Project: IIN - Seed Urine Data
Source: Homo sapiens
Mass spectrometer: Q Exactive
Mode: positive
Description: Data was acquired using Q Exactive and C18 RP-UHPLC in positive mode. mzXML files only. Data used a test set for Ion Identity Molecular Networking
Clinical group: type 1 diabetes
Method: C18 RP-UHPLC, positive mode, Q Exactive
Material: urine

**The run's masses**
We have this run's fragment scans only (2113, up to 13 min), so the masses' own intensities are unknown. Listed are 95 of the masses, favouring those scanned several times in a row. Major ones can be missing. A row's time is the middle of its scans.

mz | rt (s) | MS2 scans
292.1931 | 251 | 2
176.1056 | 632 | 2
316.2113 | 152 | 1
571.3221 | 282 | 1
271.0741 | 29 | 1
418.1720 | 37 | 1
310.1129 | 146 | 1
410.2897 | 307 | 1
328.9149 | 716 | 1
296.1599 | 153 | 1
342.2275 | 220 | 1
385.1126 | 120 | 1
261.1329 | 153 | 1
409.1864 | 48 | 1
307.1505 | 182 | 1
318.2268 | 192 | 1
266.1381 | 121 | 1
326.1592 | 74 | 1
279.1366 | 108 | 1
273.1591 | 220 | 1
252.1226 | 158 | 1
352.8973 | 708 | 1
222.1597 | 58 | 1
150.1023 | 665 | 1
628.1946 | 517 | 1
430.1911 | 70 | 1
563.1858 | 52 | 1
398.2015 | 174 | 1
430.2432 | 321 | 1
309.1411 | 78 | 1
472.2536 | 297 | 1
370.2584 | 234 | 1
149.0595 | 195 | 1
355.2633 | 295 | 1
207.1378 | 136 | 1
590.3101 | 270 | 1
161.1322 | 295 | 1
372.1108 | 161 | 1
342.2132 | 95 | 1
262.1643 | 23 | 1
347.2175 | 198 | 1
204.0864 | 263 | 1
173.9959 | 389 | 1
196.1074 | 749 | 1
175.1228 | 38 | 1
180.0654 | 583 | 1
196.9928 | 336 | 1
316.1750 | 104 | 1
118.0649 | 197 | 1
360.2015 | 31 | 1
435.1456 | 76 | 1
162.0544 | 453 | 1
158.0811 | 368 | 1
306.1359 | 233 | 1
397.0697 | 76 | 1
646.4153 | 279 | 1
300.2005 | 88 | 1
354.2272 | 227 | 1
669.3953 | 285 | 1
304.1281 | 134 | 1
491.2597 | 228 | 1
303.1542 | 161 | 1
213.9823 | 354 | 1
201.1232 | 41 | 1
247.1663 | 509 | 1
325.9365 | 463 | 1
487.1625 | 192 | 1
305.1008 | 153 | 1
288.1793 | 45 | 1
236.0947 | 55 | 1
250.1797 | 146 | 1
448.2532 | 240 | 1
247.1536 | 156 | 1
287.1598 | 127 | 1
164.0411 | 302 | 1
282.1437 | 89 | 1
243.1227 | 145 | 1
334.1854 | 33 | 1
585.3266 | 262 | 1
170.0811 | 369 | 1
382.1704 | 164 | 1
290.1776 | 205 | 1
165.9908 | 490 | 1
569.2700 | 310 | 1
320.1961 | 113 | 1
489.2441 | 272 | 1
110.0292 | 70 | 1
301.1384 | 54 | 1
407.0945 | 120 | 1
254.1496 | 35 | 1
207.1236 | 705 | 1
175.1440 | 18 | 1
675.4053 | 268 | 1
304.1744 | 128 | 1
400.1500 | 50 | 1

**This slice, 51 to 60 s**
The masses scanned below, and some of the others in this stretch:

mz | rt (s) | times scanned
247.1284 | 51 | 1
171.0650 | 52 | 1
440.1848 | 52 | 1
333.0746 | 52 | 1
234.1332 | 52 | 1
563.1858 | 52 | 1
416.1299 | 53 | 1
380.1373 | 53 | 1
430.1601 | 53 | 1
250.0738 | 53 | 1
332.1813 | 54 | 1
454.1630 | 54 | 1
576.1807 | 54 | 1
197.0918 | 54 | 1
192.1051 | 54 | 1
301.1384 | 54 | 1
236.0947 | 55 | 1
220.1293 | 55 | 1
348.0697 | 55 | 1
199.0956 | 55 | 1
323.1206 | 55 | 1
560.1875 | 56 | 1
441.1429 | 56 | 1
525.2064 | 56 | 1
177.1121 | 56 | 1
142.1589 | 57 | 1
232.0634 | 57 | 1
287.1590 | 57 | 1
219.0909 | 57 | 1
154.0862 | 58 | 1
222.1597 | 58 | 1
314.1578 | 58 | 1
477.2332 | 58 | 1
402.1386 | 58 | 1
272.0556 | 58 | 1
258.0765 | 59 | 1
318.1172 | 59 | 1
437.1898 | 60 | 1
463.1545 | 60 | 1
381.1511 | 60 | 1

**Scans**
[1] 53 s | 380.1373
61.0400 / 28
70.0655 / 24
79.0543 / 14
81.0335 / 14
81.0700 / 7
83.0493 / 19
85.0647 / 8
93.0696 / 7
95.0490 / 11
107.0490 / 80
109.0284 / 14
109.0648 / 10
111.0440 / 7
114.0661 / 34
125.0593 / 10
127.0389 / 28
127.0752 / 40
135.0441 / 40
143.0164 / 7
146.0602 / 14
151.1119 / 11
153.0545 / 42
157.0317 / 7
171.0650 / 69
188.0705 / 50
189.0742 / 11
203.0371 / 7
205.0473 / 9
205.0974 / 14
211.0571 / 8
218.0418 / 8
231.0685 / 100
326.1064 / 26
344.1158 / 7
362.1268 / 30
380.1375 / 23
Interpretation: Ranked ion formulas (unconfirmed): C18H23ClN3O4+ 0.18. Precursor loses H2O to 362.1268, 3 H2O to 326.1064. Low-mass fragments fit 153.0545 C8H9O3+, 151.1119 C10H15O+, 127.0752 C7H11O2+, 127.0389 C6H7O3+, 114.0661 C4H8N3O+, 111.0440 C6H7O2+, 109.0648 C7H9O+, 109.0284 C6H5O2+, 107.0490 C7H7O+, 95.0490 C6H7O+, 93.0696 C7H9+, 85.0647 C5H9O+, 83.0493 C5H7O+, 81.0700 C6H9+, 81.0335 C5H5O+, 79.0543 C6H7+, 70.0655 C4H8N+.

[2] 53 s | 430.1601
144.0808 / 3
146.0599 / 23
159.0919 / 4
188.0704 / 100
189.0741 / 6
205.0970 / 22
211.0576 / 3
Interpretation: Ranked ion formulas (unconfirmed): C21H24N3O7+ 0.88. The first would be C21H23N3O7 as [M+H]+. If C21H24N3O7+: assigned product ions: 205.0970 C11H13N2O2+, 188.0704 C11H10NO2+, 146.0599 C9H8NO+.

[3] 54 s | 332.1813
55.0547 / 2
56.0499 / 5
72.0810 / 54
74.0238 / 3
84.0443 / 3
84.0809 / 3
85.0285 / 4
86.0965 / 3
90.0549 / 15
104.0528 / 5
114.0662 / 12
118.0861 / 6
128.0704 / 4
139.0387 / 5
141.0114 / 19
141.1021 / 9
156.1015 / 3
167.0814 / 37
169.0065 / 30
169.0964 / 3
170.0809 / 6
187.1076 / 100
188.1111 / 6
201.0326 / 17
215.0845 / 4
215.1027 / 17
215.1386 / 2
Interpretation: [M+H]+ of C14H25N3O6; a weak lead is Asp-Val-Val, CC(C)C(NC(=O)C(NC(=O)C(N)CC(=O)O)C(C)C)C(=O)O or something close to it. (p = 0.51).
Peaks: m/z 56.0499 C3H6N+; m/z 72.0810 C4H10N+; m/z 85.0285 C4H5O2+; m/z 90.0549 C3H8NO2+; m/z 114.0662 C4H8N3O+; m/z 118.0861 C5H12NO2+; m/z 139.0387 C7H7O3+; m/z 141.1021 C7H13N2O+; m/z 167.0814 C8H11N2O2+; m/z 170.0809 C8H12NO3+; m/z 187.1076 C8H15N2O3+; m/z 215.1027 C9H15N2O4+
Ranked candidates for C14H25N3O6 [M+H]+: Asp-Val-Val, CC(C)C(NC(=O)C(NC(=O)C(N)CC(=O)O)C(C)C)C(=O)O 0.16; Val-Asp-Val, CC(C)C(N)C(=O)NC(CC(=O)O)C(=O)NC(C(=O)O)C(C)C 0.03; other 0.81

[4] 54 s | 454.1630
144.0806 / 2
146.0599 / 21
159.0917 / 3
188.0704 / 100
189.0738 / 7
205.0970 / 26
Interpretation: Ranked ion formulas (unconfirmed): C20H28N3O7S+ 0.30.

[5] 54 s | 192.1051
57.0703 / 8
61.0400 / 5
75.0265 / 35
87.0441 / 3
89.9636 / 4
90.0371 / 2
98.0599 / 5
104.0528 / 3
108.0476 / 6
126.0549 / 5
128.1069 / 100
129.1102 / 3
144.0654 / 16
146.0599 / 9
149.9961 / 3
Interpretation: Ion formula probably C8H18NO2S+. (p = 0.71).
Peaks: m/z 57.0703 C4H9+; m/z 75.0265 C3H7S+; m/z 98.0599 C5H8NO+; m/z 108.0476 C3H10NOS+ loss of C5H8O; m/z 128.1069 C7H14NO+ loss of CH4OS

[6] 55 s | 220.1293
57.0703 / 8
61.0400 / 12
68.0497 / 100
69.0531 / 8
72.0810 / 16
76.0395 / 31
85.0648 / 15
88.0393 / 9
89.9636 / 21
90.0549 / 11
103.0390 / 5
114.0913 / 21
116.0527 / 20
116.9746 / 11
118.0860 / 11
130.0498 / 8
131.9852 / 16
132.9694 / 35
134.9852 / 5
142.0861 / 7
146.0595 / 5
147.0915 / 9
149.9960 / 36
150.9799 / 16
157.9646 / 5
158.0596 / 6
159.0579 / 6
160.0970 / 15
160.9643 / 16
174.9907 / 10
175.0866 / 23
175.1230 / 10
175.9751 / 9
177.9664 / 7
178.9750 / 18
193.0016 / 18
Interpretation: Low-mass fragments fit 160.0970 C7H14NO3+, 142.0861 C7H12NO2+, 130.0498 C5H8NO3+, 118.0860 C5H12NO2+, 114.0913 C6H12NO+, 90.0549 C3H8NO2+, 88.0393 C3H6NO2+, 85.0648 C5H9O+, 76.0395 C2H6NO2+, 72.0810 C4H10N+, 68.0497 C4H6N+, 57.0703 C4H9+.

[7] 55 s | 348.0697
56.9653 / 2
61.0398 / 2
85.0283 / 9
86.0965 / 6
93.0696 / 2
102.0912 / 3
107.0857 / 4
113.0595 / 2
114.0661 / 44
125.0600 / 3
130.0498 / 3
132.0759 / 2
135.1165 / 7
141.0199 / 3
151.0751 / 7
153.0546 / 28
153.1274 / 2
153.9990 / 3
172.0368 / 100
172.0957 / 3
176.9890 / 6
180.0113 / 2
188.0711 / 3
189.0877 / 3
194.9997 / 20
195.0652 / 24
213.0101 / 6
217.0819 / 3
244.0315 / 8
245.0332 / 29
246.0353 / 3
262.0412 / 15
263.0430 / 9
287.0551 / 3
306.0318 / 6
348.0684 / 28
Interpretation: Ion formula probably C14H15NNaO8+. A better scan would help confirm this. (p = 0.72).
Peaks: m/z 85.0283 C4H5O2+; m/z 151.0751 C9H11O2+; m/z 153.0546 C8H9O3+; m/z 172.0368 C8H7NNaO2+; m/z 195.0652 C10H11O4+; m/z 348.0684 C14H15NNaO8+ (precursor)

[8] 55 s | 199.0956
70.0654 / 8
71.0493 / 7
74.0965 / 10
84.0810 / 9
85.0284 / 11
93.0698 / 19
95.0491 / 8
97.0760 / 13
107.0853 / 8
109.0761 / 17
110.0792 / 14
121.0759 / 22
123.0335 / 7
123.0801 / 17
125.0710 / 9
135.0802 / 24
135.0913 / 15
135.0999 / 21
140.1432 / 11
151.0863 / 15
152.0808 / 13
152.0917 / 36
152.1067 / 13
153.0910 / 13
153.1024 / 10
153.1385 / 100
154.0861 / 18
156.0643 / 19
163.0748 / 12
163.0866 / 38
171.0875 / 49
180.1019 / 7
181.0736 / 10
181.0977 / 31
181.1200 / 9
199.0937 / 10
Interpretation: Ion formula probably C10H15O4+. A better scan would help confirm this. Much of the strong signal is not assigned to this ion.

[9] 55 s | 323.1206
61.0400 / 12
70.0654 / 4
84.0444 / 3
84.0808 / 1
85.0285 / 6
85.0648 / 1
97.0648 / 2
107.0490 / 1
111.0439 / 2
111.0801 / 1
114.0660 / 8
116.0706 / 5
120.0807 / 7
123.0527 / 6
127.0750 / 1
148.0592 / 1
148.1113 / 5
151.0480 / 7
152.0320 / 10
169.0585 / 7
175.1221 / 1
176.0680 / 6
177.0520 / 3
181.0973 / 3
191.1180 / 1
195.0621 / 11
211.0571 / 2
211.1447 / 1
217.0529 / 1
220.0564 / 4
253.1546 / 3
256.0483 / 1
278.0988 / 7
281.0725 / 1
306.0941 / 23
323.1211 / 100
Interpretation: C13H20N2NaO6+; most likely C13H20N2O6 as [M+Na]+. No structure assigned. (p = 0.90). Class: Carboxylic acids and derivatives.
Peaks: m/z 70.0654 C4H8N+; m/z 84.0444 C4H6NO+; m/z 84.0808 C5H10N+; m/z 85.0285 C4H5O2+; m/z 85.0648 C5H9O+; m/z 97.0648 C6H9O+; m/z 107.0490 C7H7O+; m/z 111.0439 C6H7O2+; m/z 111.0801 C7H11O+; m/z 116.0706 C5H10NO2+; m/z 120.0807 C8H10N+; m/z 123.0527 C4H8N2NaO+; m/z 127.0750 C7H11O2+; m/z 148.1113 C10H14N+; m/z 151.0480 C5H8N2NaO2+; m/z 152.0320 C5H7NNaO3+; m/z 169.0585 C5H10N2NaO3+; m/z 175.1221 C11H15N2+; m/z 176.0680 C8H11NNaO2+; m/z 177.0520 C8H10NaO3+; m/z 181.0973 C9H13N2O2+; m/z 191.1180 C11H15N2O+; m/z 195.0621 C8H12NaO4+; m/z 211.0571 C8H12NaO5+; m/z 211.1447 C11H19N2O2+; m/z 278.0988 C12H17NNaO5+ loss of CH3NO; m/z 306.0941 C13H17NNaO6+ loss of NH3; m/z 323.1211 C13H20N2NaO6+ (precursor)

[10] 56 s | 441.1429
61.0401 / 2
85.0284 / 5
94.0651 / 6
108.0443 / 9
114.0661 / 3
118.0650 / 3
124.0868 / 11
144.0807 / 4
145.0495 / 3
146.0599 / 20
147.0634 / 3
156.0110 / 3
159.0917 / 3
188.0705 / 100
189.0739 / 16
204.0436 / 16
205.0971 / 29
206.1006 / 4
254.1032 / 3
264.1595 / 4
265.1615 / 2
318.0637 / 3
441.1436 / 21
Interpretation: [M+H]+ of C18H24N4O7S, probably Cc1cc(C)nc(NS(=O)(=O)c2ccc(NC3OC(CO)C(O)C(O)C3O)cc2)n1. (p = 0.73). Class: Benzene and substituted derivatives.
Peaks: m/z 85.0284 C4H5O2+; m/z 94.0651 C6H8N+; m/z 108.0443 C6H6NO+; m/z 124.0868 C6H10N3+ from *Nc1nc(C)cc(C)n1; m/z 144.0807 C10H10N+; m/z 146.0599 C9H8NO+; m/z 188.0705 C11H10NO2+; m/z 205.0971 C11H13N2O2+; m/z 441.1436 C18H25N4O7S+ (precursor)
Ranked candidates for C18H24N4O7S [M+H]+: Cc1cc(C)nc(NS(=O)(=O)c2ccc(NC3OC(CO)C(O)C(O)C3O)cc2)n1 0.73; other 0.27

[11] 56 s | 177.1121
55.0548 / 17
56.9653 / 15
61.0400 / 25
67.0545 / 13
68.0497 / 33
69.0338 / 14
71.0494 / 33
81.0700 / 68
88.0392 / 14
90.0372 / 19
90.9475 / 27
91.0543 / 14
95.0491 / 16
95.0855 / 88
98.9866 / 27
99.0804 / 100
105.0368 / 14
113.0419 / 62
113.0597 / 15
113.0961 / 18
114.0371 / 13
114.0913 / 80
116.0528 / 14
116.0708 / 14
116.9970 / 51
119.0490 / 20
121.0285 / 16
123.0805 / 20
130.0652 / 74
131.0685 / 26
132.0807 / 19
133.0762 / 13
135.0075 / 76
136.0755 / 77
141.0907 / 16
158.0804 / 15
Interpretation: Composition C8H17O4+; not identified further. Much of the strong signal is not assigned to this ion.

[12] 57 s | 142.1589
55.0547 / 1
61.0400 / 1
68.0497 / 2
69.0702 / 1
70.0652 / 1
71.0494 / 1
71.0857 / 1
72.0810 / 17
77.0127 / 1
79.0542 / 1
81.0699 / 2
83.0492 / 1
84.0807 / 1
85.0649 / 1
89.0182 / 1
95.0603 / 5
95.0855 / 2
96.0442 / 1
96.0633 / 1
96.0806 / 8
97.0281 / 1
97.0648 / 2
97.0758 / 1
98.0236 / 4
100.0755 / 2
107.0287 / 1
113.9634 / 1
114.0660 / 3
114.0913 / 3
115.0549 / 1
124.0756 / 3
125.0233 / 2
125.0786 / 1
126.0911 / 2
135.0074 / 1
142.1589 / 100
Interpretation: Composition C9H20N+; not identified further.

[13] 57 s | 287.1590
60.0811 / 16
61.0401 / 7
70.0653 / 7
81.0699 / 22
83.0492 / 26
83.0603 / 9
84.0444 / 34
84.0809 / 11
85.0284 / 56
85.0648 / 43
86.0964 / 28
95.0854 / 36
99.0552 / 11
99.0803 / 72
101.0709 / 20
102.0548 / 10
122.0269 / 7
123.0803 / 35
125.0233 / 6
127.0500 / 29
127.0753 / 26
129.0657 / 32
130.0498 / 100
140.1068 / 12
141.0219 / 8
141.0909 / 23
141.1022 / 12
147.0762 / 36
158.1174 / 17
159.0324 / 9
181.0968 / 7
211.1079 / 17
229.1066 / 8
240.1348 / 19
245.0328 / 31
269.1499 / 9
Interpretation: C13H23N2O5+; most likely C13H22N2O5 as [M+H]+. No structure assigned. (p = 0.78). Class: Carboxylic acids and derivatives.
Peaks: m/z 60.0811 C3H10N+; m/z 70.0653 C4H8N+; m/z 81.0699 C6H9+; m/z 83.0492 C5H7O+; m/z 83.0603 C4H7N2+; m/z 84.0444 C4H6NO+; m/z 84.0809 C5H10N+; m/z 85.0284 C4H5O2+; m/z 85.0648 C5H9O+; m/z 86.0964 C5H12N+; m/z 95.0854 C7H11+; m/z 99.0552 C4H7N2O+; m/z 99.0803 C6H11O+; m/z 101.0709 C4H9N2O+; m/z 102.0548 C4H8NO2+; m/z 123.0803 C8H11O+; m/z 125.0233 C6H5O3+; m/z 127.0500 C5H7N2O2+; m/z 127.0753 C7H11O2+; m/z 129.0657 C5H9N2O2+; m/z 130.0498 C5H8NO3+; m/z 140.1068 C8H14NO+; m/z 141.0909 C8H13O2+; m/z 141.1022 C7H13N2O+; m/z 147.0762 C5H11N2O3+; m/z 158.1174 C8H16NO2+; m/z 181.0968 C9H13N2O2+; m/z 211.1079 C10H15N2O3+ loss of C3H8O2; m/z 229.1066 C11H17O5+ loss of C2H6N2; m/z 269.1499 C13H21N2O4+ loss of H2O

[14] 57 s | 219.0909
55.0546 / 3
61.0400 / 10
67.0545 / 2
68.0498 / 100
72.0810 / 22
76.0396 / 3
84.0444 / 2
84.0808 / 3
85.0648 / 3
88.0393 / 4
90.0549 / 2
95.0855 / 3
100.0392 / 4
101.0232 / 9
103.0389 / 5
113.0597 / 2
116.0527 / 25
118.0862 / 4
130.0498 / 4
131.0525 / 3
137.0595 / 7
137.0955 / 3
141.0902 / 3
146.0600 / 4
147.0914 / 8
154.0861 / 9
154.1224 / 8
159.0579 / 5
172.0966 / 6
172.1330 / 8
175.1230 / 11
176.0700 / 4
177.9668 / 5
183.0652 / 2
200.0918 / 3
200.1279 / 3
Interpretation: Ranked ion formulas (unconfirmed): C15H11N2+ 0.11. Low-mass fragments fit 172.0966 C8H14NO3+, 154.1224 C9H16NO+, 154.0861 C8H12NO2+, 72.0810 C4H10N+, 68.0498 C4H6N+.

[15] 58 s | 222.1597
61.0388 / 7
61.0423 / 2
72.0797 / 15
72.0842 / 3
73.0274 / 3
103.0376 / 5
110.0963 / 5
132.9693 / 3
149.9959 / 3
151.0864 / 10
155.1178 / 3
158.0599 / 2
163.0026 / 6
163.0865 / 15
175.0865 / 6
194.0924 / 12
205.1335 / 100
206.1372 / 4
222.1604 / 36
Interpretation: Ranked ion formulas (unconfirmed): C12H20N3O+ 0.85. The first would be C12H19N3O as [M+H]+. If C12H20N3O+: assigned product ions: 205.1335 C12H17N2O+, 163.0865 C9H11N2O+, 151.0864 C8H11N2O+, 110.0963 C7H12N+, 72.0797 C4H10N+. Precursor loses NH3 to 205.1335, C3H9N to 163.0865.

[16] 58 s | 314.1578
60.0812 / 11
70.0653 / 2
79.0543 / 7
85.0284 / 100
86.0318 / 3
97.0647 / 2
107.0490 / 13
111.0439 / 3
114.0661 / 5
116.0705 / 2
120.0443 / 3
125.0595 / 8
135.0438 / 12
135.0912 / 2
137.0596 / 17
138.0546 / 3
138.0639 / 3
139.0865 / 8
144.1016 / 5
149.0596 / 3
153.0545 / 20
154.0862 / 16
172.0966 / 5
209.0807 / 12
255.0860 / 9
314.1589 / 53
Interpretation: C15H24NO6+; most likely C15H23NO6 as [M+H]+. No structure assigned. (p = 0.91). Class: Fatty Acyls.
Peaks: m/z 60.0812 C3H10N+; m/z 79.0543 C6H7+; m/z 85.0284 C4H5O2+; m/z 107.0490 C7H7O+; m/z 125.0595 C7H9O2+; m/z 135.0438 C8H7O2+; m/z 137.0596 C8H9O2+; m/z 144.1016 C7H14NO2+; m/z 153.0545 C8H9O3+; m/z 154.0862 C8H12NO2+; m/z 172.0966 C8H14NO3+; m/z 209.0807 C11H13O4+; m/z 255.0860 C12H15O6+ loss of C3H9N; m/z 314.1589 C15H24NO6+ (precursor)

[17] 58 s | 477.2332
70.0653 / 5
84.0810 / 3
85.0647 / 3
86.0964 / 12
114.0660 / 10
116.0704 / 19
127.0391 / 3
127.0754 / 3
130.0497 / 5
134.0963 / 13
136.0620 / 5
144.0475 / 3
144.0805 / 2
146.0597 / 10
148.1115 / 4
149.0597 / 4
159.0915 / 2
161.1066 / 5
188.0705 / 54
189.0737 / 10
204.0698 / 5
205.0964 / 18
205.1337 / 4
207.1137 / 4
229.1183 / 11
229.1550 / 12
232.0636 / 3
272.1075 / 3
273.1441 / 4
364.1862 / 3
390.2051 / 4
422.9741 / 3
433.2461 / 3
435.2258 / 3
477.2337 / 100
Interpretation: Low-mass fragments fit 161.1066 C10H13N2+, 148.1115 C10H14N+, 134.0963 C9H12N+, 130.0497 C5H8NO3+, 127.0754 C7H11O2+, 116.0704 C5H10NO2+, 114.0660 C4H8N3O+, 86.0964 C5H12N+, 85.0647 C5H9O+, 84.0810 C5H10N+, 70.0653 C4H8N+.

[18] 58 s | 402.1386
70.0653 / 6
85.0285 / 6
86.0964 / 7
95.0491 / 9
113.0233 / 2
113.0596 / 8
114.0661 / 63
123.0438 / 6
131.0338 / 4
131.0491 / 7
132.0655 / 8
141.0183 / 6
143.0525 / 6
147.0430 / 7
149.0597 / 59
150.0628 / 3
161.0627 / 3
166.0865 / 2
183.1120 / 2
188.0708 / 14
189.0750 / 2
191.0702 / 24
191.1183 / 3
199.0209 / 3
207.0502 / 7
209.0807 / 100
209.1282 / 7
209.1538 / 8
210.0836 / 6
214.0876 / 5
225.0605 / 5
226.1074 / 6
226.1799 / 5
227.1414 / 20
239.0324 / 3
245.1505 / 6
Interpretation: C17H24NO10+; most likely C17H20O10 as [M+NH4]+. No structure assigned. (p = 0.76).
Peaks: m/z 85.0285 C4H5O2+; m/z 95.0491 C6H7O+; m/z 113.0596 C6H9O2+; m/z 123.0438 C7H7O2+; m/z 131.0338 C5H7O4+; m/z 131.0491 C9H7O+; m/z 141.0183 C6H5O4+; m/z 147.0430 C9H7O2+; m/z 149.0597 C9H9O2+; m/z 188.0708 C11H10NO2+; m/z 191.0702 C11H11O3+; m/z 207.0502 C7H11O7+; m/z 209.0807 C11H13O4+; m/z 209.1538 C13H21O2+; m/z 225.0605 C7H13O8+; m/z 226.1074 C11H16NO4+

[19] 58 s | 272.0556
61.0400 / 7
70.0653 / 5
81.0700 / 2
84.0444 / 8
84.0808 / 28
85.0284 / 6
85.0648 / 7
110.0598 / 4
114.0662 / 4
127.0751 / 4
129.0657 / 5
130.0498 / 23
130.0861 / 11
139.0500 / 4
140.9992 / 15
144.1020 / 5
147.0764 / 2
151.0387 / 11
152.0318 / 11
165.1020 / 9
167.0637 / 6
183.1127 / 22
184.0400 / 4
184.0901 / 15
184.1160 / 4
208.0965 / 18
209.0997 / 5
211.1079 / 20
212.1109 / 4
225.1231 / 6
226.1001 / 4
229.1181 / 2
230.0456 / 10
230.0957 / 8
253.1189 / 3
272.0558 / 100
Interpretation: C9H15NNaO5S+; most likely C9H15NO5S as [M+Na]+. No structure assigned.

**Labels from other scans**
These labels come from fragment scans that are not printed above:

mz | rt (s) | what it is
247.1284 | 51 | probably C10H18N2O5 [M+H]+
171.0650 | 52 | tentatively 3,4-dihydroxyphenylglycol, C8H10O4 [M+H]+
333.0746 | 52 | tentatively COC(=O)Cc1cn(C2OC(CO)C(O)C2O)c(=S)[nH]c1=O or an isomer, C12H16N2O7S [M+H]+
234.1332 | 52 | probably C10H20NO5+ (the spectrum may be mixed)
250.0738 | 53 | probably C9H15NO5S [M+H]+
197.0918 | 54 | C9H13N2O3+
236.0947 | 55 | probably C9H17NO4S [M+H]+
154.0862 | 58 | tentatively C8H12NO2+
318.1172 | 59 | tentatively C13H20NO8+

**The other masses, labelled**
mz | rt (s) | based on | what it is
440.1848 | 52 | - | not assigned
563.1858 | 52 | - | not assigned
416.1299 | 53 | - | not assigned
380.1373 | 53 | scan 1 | not assigned
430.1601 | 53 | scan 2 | not assigned
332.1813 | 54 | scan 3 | tentatively Asp-Val-Val or an isomer, C14H25N3O6 [M+H]+
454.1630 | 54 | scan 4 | not assigned
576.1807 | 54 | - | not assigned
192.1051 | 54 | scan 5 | tentatively C8H18NO2S+
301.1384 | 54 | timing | probably [M+H]+ of the molecule that gives 323.1206 (C13H20N2O6)
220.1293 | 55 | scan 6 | not assigned
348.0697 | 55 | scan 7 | tentatively C14H15NNaO8+
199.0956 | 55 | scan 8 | tentatively C10H15O4+ (the spectrum may be mixed)
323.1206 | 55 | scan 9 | probably C13H20N2O6 [M+Na]+
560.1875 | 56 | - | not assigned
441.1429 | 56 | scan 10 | likely Cc1cc(C)nc(NS(=O)(=O)c2ccc(NC3OC(CO)C(O)C(O)C3O)cc2)n1, C18H24N4O7S [M+H]+
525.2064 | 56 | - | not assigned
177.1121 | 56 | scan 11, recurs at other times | probably C8H17O4+ (the spectrum may be mixed) (perhaps background, or a peak's tail)
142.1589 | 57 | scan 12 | probably C9H20N+
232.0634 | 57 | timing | probably [M+H-H2O]+ of the molecule that gives 250.0738 (C9H15NO5S)
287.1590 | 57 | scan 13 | probably C13H22N2O5 [M+H]+
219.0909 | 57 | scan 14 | not assigned
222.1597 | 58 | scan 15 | not assigned
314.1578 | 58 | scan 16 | probably C15H23NO6 [M+H]+
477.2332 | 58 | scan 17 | not assigned
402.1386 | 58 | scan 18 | probably C17H20O10 [M+NH4]+
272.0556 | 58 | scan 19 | probably C9H15NO5S [M+Na]+
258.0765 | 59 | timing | probably [M+Na]+ of the molecule that gives 236.0947 (C9H17NO4S)
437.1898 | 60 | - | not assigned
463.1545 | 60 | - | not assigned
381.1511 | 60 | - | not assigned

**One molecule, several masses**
- At 53 s, 2 masses probably come from one molecule, C9H15NO5S: 250.0738 [M+H]+ and 232.0634 [M+H-H2O]+.
- At 55 s, 2 masses probably come from one molecule, C9H17NO4S: 236.0947 [M+H]+ and 258.0765 [M+Na]+.
- At 55 s, 2 masses probably come from one molecule, C13H20N2O6: 323.1206 [M+Na]+ and 301.1384 [M+H]+.